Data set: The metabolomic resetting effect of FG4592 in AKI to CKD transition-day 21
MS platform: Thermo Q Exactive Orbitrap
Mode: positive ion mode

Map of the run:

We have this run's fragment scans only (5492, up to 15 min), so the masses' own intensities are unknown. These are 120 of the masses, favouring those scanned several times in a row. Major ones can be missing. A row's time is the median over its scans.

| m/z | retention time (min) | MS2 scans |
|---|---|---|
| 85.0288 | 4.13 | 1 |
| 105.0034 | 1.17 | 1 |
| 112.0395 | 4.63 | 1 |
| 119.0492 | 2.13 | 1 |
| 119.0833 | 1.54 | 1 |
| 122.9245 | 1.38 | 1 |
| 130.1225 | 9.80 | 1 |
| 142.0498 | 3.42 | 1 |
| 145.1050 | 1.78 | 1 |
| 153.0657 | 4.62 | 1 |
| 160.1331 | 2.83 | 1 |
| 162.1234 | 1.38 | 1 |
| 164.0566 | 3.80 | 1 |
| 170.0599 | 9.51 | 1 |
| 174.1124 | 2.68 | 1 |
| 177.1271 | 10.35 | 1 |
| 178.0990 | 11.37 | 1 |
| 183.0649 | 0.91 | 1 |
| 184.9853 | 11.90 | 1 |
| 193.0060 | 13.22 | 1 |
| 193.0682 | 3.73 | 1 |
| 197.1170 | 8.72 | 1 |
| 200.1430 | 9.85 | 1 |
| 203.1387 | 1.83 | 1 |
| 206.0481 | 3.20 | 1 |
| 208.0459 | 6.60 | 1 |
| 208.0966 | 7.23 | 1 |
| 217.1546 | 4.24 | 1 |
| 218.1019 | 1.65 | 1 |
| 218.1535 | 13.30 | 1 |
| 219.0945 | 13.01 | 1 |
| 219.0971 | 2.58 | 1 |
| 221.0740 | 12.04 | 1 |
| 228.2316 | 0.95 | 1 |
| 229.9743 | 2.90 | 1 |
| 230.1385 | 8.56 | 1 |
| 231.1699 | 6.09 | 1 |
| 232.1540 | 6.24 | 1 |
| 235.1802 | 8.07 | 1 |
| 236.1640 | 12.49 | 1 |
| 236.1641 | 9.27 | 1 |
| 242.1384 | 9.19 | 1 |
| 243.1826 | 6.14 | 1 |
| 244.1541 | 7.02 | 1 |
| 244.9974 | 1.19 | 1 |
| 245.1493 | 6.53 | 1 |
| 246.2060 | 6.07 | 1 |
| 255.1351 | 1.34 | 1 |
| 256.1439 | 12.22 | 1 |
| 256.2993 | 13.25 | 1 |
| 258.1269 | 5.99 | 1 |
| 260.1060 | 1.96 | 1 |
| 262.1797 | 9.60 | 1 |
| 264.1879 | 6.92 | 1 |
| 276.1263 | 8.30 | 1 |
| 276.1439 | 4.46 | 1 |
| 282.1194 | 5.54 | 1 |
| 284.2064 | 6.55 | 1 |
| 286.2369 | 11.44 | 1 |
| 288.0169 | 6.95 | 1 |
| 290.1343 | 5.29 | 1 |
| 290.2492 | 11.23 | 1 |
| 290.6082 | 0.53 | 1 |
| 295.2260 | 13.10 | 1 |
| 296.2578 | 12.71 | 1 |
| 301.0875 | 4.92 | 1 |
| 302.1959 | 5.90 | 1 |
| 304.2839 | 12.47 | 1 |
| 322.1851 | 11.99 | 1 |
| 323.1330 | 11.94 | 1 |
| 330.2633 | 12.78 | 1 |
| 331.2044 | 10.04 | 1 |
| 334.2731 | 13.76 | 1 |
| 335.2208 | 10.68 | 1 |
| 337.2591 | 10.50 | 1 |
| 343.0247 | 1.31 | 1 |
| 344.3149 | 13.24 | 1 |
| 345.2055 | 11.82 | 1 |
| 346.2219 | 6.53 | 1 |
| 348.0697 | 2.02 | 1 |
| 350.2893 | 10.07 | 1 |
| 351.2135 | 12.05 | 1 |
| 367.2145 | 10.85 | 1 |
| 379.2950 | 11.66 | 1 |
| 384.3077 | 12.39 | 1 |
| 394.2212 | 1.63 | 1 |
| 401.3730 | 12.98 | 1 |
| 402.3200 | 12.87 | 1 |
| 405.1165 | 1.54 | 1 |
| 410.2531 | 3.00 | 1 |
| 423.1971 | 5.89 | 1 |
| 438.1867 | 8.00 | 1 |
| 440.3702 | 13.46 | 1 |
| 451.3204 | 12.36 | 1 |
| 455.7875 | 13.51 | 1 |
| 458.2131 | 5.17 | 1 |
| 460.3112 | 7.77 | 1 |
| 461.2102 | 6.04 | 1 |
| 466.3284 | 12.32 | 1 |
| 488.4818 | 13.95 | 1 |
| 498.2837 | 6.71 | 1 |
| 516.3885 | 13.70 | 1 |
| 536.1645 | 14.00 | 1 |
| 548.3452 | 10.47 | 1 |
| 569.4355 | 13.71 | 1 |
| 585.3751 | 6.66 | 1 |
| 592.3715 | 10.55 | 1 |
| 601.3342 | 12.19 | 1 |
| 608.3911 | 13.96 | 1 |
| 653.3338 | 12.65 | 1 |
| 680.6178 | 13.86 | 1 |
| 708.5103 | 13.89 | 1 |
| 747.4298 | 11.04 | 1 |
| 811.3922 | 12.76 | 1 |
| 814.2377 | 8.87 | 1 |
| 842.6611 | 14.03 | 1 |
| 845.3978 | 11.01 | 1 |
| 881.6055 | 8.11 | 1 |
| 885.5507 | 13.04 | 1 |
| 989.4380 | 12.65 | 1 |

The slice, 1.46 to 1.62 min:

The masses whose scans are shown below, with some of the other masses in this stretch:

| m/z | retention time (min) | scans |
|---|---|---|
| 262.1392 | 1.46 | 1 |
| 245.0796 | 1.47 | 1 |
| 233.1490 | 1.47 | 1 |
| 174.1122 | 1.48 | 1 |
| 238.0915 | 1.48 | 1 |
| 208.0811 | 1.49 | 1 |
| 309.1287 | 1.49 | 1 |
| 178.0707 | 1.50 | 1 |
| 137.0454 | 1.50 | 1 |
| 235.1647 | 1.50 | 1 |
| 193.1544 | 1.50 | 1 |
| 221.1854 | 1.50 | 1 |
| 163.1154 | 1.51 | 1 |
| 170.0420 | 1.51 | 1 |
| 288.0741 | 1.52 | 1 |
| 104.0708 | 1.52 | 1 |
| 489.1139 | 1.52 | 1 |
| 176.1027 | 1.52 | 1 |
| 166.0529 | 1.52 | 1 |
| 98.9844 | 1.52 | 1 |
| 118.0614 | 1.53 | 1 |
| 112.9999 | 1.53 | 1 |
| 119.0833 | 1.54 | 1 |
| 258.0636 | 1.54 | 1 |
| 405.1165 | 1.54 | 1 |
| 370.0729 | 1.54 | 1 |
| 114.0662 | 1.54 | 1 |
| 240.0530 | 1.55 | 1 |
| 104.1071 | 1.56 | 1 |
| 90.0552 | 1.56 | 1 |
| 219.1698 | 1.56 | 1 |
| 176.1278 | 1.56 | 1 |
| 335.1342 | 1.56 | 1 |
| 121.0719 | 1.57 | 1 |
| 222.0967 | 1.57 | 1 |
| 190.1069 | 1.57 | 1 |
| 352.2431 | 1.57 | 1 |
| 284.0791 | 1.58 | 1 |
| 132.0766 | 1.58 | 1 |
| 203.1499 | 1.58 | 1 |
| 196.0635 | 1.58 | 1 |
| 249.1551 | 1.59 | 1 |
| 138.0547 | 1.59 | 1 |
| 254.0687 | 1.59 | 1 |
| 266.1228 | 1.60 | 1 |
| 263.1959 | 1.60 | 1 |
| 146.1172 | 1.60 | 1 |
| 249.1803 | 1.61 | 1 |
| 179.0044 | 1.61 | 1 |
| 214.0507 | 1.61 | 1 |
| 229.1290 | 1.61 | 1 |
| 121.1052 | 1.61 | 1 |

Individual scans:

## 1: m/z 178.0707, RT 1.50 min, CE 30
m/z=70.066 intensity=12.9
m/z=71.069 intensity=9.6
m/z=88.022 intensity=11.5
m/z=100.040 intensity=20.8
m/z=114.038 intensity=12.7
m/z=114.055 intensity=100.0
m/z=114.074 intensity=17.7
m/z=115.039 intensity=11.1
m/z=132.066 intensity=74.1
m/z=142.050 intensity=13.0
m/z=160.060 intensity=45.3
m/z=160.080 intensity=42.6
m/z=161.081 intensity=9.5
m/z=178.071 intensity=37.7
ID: Likely formula C6H11NO5 ([M+H]+, ion C6H12NO5+). Class: Carboxylic acids and derivatives.
Peaks: m/z 70.066 C4H8N+ | m/z 100.040 C4H6NO2+ loss of C2H6O3 | m/z 114.055 C5H8NO2+ loss of CH2O2 + H2O | m/z 115.039 C5H7O3+ loss of CH5NO2 | m/z 132.066 C5H10NO3+ loss of CH2O2 | m/z 142.050 C6H8NO3+ loss of 2 H2O | m/z 160.060 C6H10NO4+ loss of H2O | m/z 178.071 C6H12NO5+ precursor

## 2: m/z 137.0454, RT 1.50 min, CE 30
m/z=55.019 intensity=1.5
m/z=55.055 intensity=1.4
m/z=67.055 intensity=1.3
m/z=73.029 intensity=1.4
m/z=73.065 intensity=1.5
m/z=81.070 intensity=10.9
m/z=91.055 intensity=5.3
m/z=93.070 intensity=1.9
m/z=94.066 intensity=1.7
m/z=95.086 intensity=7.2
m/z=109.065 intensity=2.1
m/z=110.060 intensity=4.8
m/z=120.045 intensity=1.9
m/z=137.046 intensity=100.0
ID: Ion formula C5H5N4O+; adduct and structure open.

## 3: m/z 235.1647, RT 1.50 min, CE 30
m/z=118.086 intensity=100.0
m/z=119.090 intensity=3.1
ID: Ion formula C10H23N2O4+; adduct and structure open. Class: Carboxylic acids and derivatives.
Peaks: m/z 118.086 C5H12NO2+

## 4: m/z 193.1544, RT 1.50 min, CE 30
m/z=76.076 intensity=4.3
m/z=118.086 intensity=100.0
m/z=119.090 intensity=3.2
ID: Tentative composition C8H21N2O3+. Another ion of the same compound would help confirm this.
Peaks: m/z 76.076 C3H10NO+ | m/z 118.086 C5H12NO2+ loss of C3H9NO

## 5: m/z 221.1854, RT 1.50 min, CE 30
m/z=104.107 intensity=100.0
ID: Tentative composition C10H25N2O3+. Another ion of the same compound would help confirm this.
Peaks: m/z 104.107 C5H14NO+

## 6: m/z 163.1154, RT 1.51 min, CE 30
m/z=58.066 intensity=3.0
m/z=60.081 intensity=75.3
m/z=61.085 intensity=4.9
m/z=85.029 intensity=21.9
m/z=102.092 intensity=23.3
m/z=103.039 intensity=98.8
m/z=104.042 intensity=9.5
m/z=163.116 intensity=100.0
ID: Ion formula C7H16NO3+; adduct and structure open. What was isolated is the M+1 isotope of that ion.

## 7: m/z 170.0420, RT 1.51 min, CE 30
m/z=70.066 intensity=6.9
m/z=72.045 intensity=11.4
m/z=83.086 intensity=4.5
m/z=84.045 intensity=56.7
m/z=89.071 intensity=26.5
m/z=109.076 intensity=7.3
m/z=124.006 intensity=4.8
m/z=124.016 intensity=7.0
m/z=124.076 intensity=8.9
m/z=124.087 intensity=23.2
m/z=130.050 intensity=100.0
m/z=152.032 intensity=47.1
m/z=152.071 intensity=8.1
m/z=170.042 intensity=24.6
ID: Tentatively glutamic acid, NC(CCC(=O)O)C(=O)O (C5H9NO4, [M+Na]+). Class: Carboxylic acids and derivatives.
Candidates for C5H9NO4 [M+Na]+, with the chance of each: glutamic acid, NC(CCC(=O)O)C(=O)O: 53% | N-acetylserine, CC(=O)NC(CO)C(=O)O: 4% | none of these: 43%
Peaks: m/z 72.045 C3H6NO+ loss of C2H3NaO3 | m/z 84.045 C4H6NO+ loss of CH3NaO3 | m/z 130.050 C5H8NO3+ loss of HNaO | m/z 152.032 C5H7NNaO3+ loss of H2O | m/z 170.042 C5H9NNaO4+ precursor

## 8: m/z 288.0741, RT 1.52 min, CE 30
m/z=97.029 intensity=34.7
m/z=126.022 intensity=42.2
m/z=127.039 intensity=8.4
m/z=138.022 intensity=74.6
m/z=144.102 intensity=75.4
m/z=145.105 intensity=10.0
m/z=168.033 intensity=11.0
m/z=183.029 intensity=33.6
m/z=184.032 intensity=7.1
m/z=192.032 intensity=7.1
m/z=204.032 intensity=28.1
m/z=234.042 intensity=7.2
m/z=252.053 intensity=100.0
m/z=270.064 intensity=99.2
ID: Likely formula C8H17NO8S ([M+H]+, ion C8H18NO8S+).
Candidates for C8H17NO8S [M+H]+, with the chance of each: O=C(CNCCS(=O)(=O)O)C(O)C(O)C(O)CO: 24% | none of these: 76%
Peaks: m/z 97.029 C5H5O2+ | m/z 126.022 C2H8NO3S+ | m/z 127.039 C6H7O3+ | m/z 138.022 C3H8NO3S+ | m/z 144.102 C7H14NO2+ | m/z 168.033 C4H10NO4S+ | m/z 183.029 C8H7O5+ | m/z 192.032 C6H10NO4S+ | m/z 204.032 C7H10NO4S+ | m/z 252.053 C8H14NO6S+ loss of 2 H2O | m/z 270.064 C8H16NO7S+ loss of H2O

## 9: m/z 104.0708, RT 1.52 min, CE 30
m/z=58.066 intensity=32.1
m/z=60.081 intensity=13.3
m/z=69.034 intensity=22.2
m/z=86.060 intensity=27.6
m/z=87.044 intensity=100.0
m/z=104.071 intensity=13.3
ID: Neutral formula C4H9NO2 ([M+H]+); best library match gamma-Aminobutyric acid, SMILES NCCCC(=O)O. Ambiguous: 3-aminoisobutanoic acid (CC(CN)C(=O)O) fits too.
Peaks: m/z 60.081 C3H10N+ loss of CO2 | m/z 69.034 C4H5O+ loss of H2O + NH3 | m/z 86.060 C4H8NO+ loss of H2O | m/z 87.044 C4H7O2+ loss of NH3 | m/z 104.071 C4H10NO2+ precursor

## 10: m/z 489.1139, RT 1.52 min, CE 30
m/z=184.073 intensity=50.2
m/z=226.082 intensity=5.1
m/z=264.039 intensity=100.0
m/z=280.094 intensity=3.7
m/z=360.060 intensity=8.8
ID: Neutral formula C14H26N4O11P2 ([M+H]+); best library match Citicoline, SMILES C[N+](C)(C)CCOP(=O)([O-])OP(=O)(O)OCC1OC(n2ccc(N)nc2=O)C(O)C1O. Belongs to Nucleosides, nucleotides, and analogues > Pyrimidine nucleotides.
Peaks: m/z 184.073 C5H15NO4P+ phosphocholine head group | m/z 226.082 C9H12N3O4+ | m/z 360.060 C12H15N3O8P+

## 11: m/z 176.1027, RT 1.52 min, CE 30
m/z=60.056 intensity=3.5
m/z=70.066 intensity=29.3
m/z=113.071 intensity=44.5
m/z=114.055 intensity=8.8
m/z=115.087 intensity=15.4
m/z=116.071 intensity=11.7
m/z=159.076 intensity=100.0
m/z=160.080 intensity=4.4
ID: Neutral formula C6H13N3O3 ([M+H]+); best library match Citrulline, SMILES N=C(O)NCCCC(N)C(=O)O. Class: Carboxylic acids and derivatives.
Peaks: m/z 70.066 C4H8N+ | m/z 113.071 C5H9N2O+ loss of CH5NO2 | m/z 114.055 C5H8NO2+ loss of CH6N2O | m/z 115.087 C5H11N2O+ loss of CH3NO2 | m/z 116.071 C5H10NO2+ loss of CH4N2O | m/z 159.076 C6H11N2O3+ loss of NH3

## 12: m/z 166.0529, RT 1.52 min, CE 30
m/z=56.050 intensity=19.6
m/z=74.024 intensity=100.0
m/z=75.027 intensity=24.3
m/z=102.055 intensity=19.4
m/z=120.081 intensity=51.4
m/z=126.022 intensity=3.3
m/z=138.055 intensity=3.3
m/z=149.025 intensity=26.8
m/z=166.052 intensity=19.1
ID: Likely Methionine sulfoxide, C[S+]([O-])CCC(N)C(=O)O (C5H11NO3S, [M+H]+).
Candidates for C5H11NO3S [M+H]+, with the chance of each: Methionine sulfoxide, C[S+]([O-])CCC(N)C(=O)O: 86% | none of these: 14%
Peaks: m/z 56.050 C3H6N+ | m/z 74.024 C2H4NO2+ loss of C3H8OS | m/z 102.055 C4H8NO2+ loss of CH4OS | m/z 166.052 C5H12NO3S+ precursor

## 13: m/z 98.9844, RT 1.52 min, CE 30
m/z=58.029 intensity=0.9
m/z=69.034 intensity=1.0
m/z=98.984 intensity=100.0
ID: Tentative composition H4O4P+. May be an in-source fragment.

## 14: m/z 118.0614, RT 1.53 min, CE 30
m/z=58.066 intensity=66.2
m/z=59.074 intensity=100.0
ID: Ion formula C3H8N3O2+; adduct and structure open. A better scan would help confirm this. The spectrum may be mixed.

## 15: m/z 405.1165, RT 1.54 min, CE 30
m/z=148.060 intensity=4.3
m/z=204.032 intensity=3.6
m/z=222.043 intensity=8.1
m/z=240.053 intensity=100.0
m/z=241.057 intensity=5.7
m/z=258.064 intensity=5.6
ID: Formula candidates: C14H22N4O8P+, score 0.73; C12H25N2O11S+, score 0.08. Top candidate: [M+H]+ of C14H21N4O8P. Under C14H22N4O8P+: peaks explained: 258.064 C9H13N3O4P+, 240.053 C9H11N3O3P+, 148.060 C5H10NO4+. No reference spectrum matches.

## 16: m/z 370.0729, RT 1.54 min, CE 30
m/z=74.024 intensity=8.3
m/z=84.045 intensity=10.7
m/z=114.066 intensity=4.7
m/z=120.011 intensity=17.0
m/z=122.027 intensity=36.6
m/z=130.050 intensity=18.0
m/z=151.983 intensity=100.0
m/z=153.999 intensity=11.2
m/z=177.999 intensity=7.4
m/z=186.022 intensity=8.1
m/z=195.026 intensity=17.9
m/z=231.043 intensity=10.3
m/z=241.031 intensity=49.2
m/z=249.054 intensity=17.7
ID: Tentatively NC(CCC(=O)NC(CSSCC(N)C(=O)O)C(=O)O)C(=O)O (C11H19N3O7S2, [M+H]+). Class: Carboxylic acids and derivatives.
Candidates for C11H19N3O7S2 [M+H]+, with the chance of each: NC(CCC(=O)NC(CSSCC(N)C(=O)O)C(=O)O)C(=O)O: 61% | none of these: 39%
Peaks: m/z 74.024 C2H4NO2+ | m/z 84.045 C4H6NO+ | m/z 114.066 C4H8N3O+ | m/z 120.011 C3H6NO2S+ | m/z 122.027 C3H8NO2S+ | m/z 130.050 C5H8NO3+ | m/z 186.022 C7H8NO3S+ | m/z 231.043 C8H11N2O4S+ | m/z 241.031 C6H13N2O4S2+ | m/z 249.054 C8H13N2O5S+

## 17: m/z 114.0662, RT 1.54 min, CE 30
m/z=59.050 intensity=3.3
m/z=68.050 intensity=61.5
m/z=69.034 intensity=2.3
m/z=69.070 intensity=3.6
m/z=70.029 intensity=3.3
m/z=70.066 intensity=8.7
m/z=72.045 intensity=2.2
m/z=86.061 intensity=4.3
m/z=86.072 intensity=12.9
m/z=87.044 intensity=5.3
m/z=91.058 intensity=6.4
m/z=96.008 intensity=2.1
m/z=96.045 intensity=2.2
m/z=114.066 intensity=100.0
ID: Likely formula C4H7N3O ([M+H]+, ion C4H8N3O+).

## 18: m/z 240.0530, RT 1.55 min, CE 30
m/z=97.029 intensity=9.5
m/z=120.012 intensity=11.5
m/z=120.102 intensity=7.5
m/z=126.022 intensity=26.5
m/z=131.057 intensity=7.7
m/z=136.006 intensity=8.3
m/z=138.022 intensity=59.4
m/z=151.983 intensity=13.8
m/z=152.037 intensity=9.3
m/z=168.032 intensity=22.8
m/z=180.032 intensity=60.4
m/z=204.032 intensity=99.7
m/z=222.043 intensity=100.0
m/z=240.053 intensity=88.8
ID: Ion formula C7H14NO6S+; adduct and structure open.
Candidates for C7H15NO7S [M+H-H2O]+, with the chance of each: O=CC(O)C(O)C(O)CNCCS(=O)(=O)O (in silico): 22% | none of these: 78%
Peaks: m/z 97.029 C5H5O2+ | m/z 120.012 C3H6NO2S+ | m/z 120.102 C5H14NO2+ | m/z 126.022 C2H8NO3S+ | m/z 136.006 C3H6NO3S+ | m/z 138.022 C3H8NO3S+ | m/z 152.037 C4H10NO3S+ loss of C3H4O3 | m/z 168.032 C4H10NO4S+ loss of C3H4O2 | m/z 180.032 C5H10NO4S+ loss of C2H4O2 | m/z 204.032 C7H10NO4S+ loss of 2 H2O | m/z 222.043 C7H12NO5S+ loss of H2O | m/z 240.053 C7H14NO6S+ precursor

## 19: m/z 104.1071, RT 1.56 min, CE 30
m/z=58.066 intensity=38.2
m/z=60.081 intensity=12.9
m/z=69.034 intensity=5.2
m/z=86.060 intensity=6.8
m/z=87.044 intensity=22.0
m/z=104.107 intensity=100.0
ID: [M]+ of C5H14NO; probably Choline, C[N+](C)(C)CCO or a near isomer. The spectrum may be mixed.
Candidates for C5H14NO [M]+, with the chance of each: Choline, C[N+](C)(C)CCO: 48% | none of these: 52%
Peaks: m/z 58.066 C3H8N+ loss of C2H6O | m/z 60.081 C3H10N+ loss of C2H4O | m/z 104.107 C5H14NO+ precursor

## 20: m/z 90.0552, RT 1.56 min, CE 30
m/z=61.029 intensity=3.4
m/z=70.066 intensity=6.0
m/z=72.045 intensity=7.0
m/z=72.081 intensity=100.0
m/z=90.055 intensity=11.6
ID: Ion formula C3H8NO2+; adduct and structure open. May be an in-source fragment. Some main peaks are unassigned, so the spectrum may be mixed.

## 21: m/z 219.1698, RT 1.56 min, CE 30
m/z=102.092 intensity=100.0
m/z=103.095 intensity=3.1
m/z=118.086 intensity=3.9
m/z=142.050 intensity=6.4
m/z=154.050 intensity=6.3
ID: By mass alone: 102.092 C5H12NO+. Formula candidates: C10H23N2O3+, score 0.72. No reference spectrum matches.

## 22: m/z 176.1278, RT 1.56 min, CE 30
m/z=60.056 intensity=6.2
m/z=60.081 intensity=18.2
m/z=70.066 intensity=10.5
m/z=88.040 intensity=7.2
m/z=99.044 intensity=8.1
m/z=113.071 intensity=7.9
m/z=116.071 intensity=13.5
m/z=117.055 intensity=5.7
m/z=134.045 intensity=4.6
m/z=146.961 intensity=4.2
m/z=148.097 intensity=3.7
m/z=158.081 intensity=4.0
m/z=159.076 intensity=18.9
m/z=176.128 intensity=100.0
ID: Likely formula C8H17NO3 ([M+H]+, ion C8H18NO3+).
Peaks: m/z 60.081 C3H10N+ | m/z 70.066 C4H8N+ | m/z 88.040 C3H6NO2+ loss of C5H12O | m/z 99.044 C5H7O2+ | m/z 116.071 C5H10NO2+ loss of C3H8O | m/z 117.055 C5H9O3+ loss of C3H9N | m/z 148.097 C6H14NO3+ loss of C2H4 | m/z 176.128 C8H18NO3+ precursor

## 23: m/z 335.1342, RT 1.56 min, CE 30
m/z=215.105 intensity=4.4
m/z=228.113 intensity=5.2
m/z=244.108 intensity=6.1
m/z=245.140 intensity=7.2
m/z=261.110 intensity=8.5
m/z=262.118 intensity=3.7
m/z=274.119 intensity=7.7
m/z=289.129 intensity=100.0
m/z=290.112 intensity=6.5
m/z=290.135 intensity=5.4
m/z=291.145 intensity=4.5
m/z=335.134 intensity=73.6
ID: Tentative composition C15H19N4O5+. A better scan would help confirm this.
Peaks: m/z 228.113 C13H14N3O+ | m/z 244.108 C13H14N3O2+ loss of C2H5NO3 | m/z 245.140 C13H17N4O+ loss of C2H2O4 | m/z 274.119 C14H16N3O3+ loss of CH3NO2 | m/z 289.129 C14H17N4O3+ loss of CH2O2 | m/z 335.134 C15H19N4O5+ precursor

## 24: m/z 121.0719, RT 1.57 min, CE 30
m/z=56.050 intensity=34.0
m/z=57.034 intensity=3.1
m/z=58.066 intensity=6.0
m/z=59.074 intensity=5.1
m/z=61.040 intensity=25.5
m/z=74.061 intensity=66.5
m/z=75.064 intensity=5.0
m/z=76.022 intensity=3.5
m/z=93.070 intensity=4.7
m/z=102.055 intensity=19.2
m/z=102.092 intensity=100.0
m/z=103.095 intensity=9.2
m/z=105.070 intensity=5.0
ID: Tentative composition C2H9N4O2+. The call may need more than this one scan. The spectrum may be mixed.

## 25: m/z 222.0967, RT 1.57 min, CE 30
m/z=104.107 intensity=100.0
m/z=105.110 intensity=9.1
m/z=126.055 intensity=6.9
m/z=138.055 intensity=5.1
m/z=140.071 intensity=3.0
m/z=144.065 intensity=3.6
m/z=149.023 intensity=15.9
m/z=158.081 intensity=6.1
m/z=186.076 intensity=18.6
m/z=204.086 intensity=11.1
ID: Likely formula C8H15NO6 ([M+H]+, ion C8H16NO6+).
Peaks: m/z 104.107 C5H14NO+ | m/z 126.055 C6H8NO2+ | m/z 138.055 C7H8NO2+ | m/z 158.081 C7H12NO3+ loss of CH2O2 + H2O | m/z 186.076 C8H12NO4+ loss of 2 H2O | m/z 204.086 C8H14NO5+ loss of H2O

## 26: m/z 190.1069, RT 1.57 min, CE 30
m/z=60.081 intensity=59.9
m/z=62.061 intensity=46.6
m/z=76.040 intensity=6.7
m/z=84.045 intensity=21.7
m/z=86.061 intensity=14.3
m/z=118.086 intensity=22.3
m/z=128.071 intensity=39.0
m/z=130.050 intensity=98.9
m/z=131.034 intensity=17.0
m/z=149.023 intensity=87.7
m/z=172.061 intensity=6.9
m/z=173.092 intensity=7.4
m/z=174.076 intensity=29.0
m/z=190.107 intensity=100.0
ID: Ion formula C8H16NO4+; adduct and structure open.
Peaks: m/z 60.081 C3H10N+ | m/z 62.061 C2H8NO+ | m/z 76.040 C2H6NO2+ | m/z 84.045 C4H6NO+ | m/z 86.061 C4H8NO+ | m/z 118.086 C5H12NO2+ loss of C3H4O2 | m/z 128.071 C6H10NO2+ loss of C2H6O2 | m/z 130.050 C5H8NO3+ loss of C3H8O | m/z 131.034 C5H7O4+ loss of C3H9N | m/z 174.076 C7H12NO4+ loss of CH4 | m/z 190.107 C8H16NO4+ precursor

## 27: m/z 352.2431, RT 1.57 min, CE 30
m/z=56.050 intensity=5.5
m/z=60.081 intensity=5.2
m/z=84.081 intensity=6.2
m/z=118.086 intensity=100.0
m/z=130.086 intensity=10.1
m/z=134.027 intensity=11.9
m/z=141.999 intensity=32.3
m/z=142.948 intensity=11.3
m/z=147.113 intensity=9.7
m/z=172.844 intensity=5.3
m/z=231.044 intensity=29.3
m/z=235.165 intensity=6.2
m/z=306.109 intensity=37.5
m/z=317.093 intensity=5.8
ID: By mass alone: 147.113 C6H15N2O2+, 130.086 C6H12NO2+, 118.086 C5H12NO2+, 84.081 C5H10N+, 60.081 C3H10N+. Formula: undetermined. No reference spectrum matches.

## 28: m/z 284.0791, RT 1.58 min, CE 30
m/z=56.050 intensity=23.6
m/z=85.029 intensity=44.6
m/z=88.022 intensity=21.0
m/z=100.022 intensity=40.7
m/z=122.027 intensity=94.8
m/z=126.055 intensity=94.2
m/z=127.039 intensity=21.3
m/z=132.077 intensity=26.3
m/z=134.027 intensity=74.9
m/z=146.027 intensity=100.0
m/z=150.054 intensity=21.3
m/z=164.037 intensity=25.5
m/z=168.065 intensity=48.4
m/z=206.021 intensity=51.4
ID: Ion formula C9H18NO7S+; adduct and structure open. A better scan would help confirm this.
Peaks: m/z 56.050 C3H6N+ | m/z 85.029 C4H5O2+ | m/z 88.022 C3H6NS+ | m/z 100.022 C4H6NS+ | m/z 122.027 C3H8NO2S+ | m/z 126.055 C6H8NO2+ | m/z 127.039 C6H7O3+ | m/z 134.027 C4H8NO2S+ | m/z 146.027 C5H8NO2S+ | m/z 150.054 C8H8NO2+ | m/z 164.037 C5H10NO3S+ | m/z 168.065 C8H10NO3+

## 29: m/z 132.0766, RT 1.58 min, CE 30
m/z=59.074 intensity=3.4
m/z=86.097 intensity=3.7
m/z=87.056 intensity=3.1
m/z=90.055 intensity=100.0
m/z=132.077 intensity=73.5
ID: Ion formula C4H10N3O2+; adduct and structure open. Class: Carboxylic acids and derivatives.
Peaks: m/z 90.055 C3H8NO2+ loss of CH2N2 | m/z 132.077 C4H10N3O2+ precursor

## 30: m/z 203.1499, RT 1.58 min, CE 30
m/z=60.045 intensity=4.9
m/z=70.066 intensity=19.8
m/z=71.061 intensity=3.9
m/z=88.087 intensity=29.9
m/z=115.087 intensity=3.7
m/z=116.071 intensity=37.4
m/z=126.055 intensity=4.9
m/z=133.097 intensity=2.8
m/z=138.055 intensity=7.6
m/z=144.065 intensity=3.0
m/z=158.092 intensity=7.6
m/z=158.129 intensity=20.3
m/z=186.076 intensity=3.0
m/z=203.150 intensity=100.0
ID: Tentatively Symmetric dimethylarginine, CN=C(NC)NCCCC(N)C(=O)O (C8H18N4O2, [M+H]+). Class: Carboxylic acids and derivatives.
Candidates for C8H18N4O2 [M+H]+, with the chance of each: Symmetric dimethylarginine, CN=C(NC)NCCCC(N)C(=O)O: 52% | N,N-dimethylarginine, [H]N=C(NCCCC(N)C(=O)O)N(C)C: 12% | none of these: 36%
Peaks: m/z 60.045 C2H6NO+ | m/z 70.066 C4H8N+ | m/z 71.061 C3H7N2+ | m/z 88.087 C3H10N3+ | m/z 115.087 C5H11N2O+ loss of C3H8N2O | m/z 116.071 C5H10NO2+ loss of C3H9N3 | m/z 133.097 C5H13N2O2+ loss of C3H6N2 | m/z 158.092 C6H12N3O2+ loss of C2H7N | m/z 158.129 C7H16N3O+ loss of CH3NO | m/z 203.150 C8H19N4O2+ precursor

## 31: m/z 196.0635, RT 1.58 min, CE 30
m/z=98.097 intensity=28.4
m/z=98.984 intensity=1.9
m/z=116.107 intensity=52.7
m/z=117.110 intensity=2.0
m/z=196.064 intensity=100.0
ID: Likely formula C6H13NO4S ([M+H]+, ion C6H14NO4S+).
Peaks: m/z 98.097 C6H12N+ loss of H2O4S | m/z 116.107 C6H14NO+ loss of SO3 | m/z 196.064 C6H14NO4S+ precursor

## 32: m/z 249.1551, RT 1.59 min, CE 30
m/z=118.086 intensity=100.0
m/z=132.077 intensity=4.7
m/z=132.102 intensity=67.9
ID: Tentative composition C9H21N4O4+.
Peaks: m/z 118.086 C5H12NO2+ | m/z 132.077 C4H10N3O2+ | m/z 132.102 C6H14NO2+

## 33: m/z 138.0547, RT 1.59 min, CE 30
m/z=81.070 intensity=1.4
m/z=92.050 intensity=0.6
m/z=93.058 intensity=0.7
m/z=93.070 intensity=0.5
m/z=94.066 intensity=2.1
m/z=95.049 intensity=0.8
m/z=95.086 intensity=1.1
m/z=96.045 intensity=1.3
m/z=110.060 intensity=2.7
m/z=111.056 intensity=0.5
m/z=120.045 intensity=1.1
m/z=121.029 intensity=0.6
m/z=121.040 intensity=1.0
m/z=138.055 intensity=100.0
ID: Ion formula C7H8NO2+; adduct and structure open.
Peaks: m/z 92.050 C6H6N+ loss of CH2O2 | m/z 93.058 C6H7N+• | m/z 94.066 C6H8N+ loss of CO2 | m/z 95.049 C6H7O+ loss of HNCO | m/z 96.045 C5H6NO+ loss of C2H2O | m/z 110.060 C6H8NO+ loss of CO | m/z 120.045 C7H6NO+ loss of H2O | m/z 121.029 C7H5O2+ loss of NH3 | m/z 138.055 C7H8NO2+ precursor

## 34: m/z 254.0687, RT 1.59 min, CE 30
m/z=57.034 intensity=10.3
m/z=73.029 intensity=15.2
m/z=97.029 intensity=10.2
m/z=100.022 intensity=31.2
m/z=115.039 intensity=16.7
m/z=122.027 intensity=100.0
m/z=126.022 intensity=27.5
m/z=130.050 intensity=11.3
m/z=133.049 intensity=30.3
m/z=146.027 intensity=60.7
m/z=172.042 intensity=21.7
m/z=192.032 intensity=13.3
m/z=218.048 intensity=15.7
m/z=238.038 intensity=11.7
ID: Likely formula C8H15NO6S ([M+H]+, ion C8H16NO6S+).
Candidates for C8H15NO6S [M+H]+, with the chance of each: Ribose-cysteine, O=C(O)C1CSC(C(O)C(O)C(O)CO)N1: 21% | O=C(O)C(CS)NC1OCC(O)C(O)C1O: 14% | O=C(O)C(CS)NC1OC(CO)C(O)C1O: 13% | none of these: 52%
Peaks: m/z 57.034 C3H5O+ | m/z 73.029 C3H5O2+ | m/z 97.029 C5H5O2+ | m/z 100.022 C4H6NS+ | m/z 115.039 C5H7O3+ | m/z 122.027 C3H8NO2S+ | m/z 126.022 C2H8NO3S+ | m/z 130.050 C5H8NO3+ | m/z 133.049 C5H9O4+ | m/z 146.027 C5H8NO2S+ | m/z 172.042 C7H10NO2S+ | m/z 192.032 C6H10NO4S+ loss of C2H6O2 | m/z 218.048 C8H12NO4S+ loss of 2 H2O | m/z 238.038 C7H12NO6S+ loss of CH4

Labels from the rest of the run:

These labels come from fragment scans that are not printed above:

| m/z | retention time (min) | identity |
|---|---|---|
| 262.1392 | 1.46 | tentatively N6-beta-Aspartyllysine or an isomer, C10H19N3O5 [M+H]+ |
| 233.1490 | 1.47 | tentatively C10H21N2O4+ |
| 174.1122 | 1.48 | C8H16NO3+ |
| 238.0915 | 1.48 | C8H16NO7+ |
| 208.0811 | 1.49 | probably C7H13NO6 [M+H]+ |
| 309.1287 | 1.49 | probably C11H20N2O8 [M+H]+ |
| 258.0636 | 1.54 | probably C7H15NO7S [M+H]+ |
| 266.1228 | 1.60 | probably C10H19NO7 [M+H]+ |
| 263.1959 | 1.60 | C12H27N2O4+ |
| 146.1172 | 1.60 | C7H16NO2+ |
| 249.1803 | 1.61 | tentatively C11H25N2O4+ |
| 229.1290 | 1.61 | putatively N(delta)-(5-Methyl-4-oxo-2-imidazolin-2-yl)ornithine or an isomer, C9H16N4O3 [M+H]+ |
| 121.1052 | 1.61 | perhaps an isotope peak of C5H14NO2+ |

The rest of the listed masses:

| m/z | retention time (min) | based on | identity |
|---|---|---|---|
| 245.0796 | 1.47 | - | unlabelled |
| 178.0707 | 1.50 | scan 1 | probably C6H11NO5 [M+H]+ |
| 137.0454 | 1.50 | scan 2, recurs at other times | probably C5H5N4O+ (perhaps background, or a peak's tail) |
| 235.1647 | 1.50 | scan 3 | C10H23N2O4+ |
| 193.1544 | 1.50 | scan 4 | tentatively C8H21N2O3+ |
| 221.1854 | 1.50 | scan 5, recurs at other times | tentatively C10H25N2O3+ (perhaps background, or a peak's tail) |
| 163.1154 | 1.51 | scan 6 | perhaps an isotope peak of C7H16NO3+ |
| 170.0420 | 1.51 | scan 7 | tentatively glutamic acid, C5H9NO4 [M+Na]+ |
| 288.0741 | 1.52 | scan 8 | probably C8H17NO8S [M+H]+ |
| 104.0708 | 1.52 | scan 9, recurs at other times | putatively gamma-Aminobutyric acid or an isomer, C4H9NO2 [M+H]+ (perhaps background, or a peak's tail) |
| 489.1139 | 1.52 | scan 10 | putatively Citicoline, C14H26N4O11P2 [M+H]+ |
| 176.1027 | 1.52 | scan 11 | putatively Citrulline, C6H13N3O3 [M+H]+ |
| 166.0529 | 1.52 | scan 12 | likely Methionine sulfoxide, C5H11NO3S [M+H]+ |
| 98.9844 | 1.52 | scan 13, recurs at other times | tentatively H4O4P+ (perhaps background, or a peak's tail) |
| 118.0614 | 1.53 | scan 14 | probably C3H8N3O2+ (the spectrum may be mixed) |
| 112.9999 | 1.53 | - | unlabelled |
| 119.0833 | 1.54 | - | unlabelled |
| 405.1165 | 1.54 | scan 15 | unlabelled |
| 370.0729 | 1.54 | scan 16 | tentatively NC(CCC(=O)NC(CSSCC(N)C(=O)O)C(=O)O)C(=O)O, C11H19N3O7S2 [M+H]+ |
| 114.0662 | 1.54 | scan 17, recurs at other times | probably C4H7N3O [M+H]+ (perhaps background, or a peak's tail) |
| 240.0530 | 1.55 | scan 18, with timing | probably [M+H-H2O]+ of the molecule that gives 258.0636 (C7H15NO7S) |
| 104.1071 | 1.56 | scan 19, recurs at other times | likely Choline or an isomer, C5H14NO [M]+ (the spectrum may be mixed) (perhaps background, or a peak's tail) |
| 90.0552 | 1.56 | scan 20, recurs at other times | probably C3H8NO2+ (the spectrum may be mixed) (perhaps background, or a peak's tail) |
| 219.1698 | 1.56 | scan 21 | unlabelled |
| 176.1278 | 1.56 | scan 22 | probably C8H17NO3 [M+H]+ |
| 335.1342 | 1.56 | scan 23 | tentatively C15H19N4O5+ |
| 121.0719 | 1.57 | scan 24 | tentatively C2H9N4O2+ (the spectrum may be mixed) |
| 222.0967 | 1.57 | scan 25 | probably C8H15NO6 [M+H]+ |
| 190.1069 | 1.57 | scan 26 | C8H16NO4+ |
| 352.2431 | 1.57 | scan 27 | unlabelled |
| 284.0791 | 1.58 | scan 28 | probably C9H18NO7S+ |
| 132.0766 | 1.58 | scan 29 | C4H10N3O2+ |
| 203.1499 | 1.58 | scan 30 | tentatively Symmetric dimethylarginine, C8H18N4O2 [M+H]+ |
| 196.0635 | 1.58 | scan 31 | probably C6H13NO4S [M+H]+ |
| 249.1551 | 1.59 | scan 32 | tentatively C9H21N4O4+ |
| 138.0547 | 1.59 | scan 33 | C7H8NO2+ |
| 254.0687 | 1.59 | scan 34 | probably C8H15NO6S [M+H]+ |
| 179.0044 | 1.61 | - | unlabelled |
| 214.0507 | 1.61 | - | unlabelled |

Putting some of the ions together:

- At 1.54 min, 2 masses probably come from one molecule, C7H15NO7S: 258.0636 [M+H]+ and 240.0530 [M+H-H2O]+.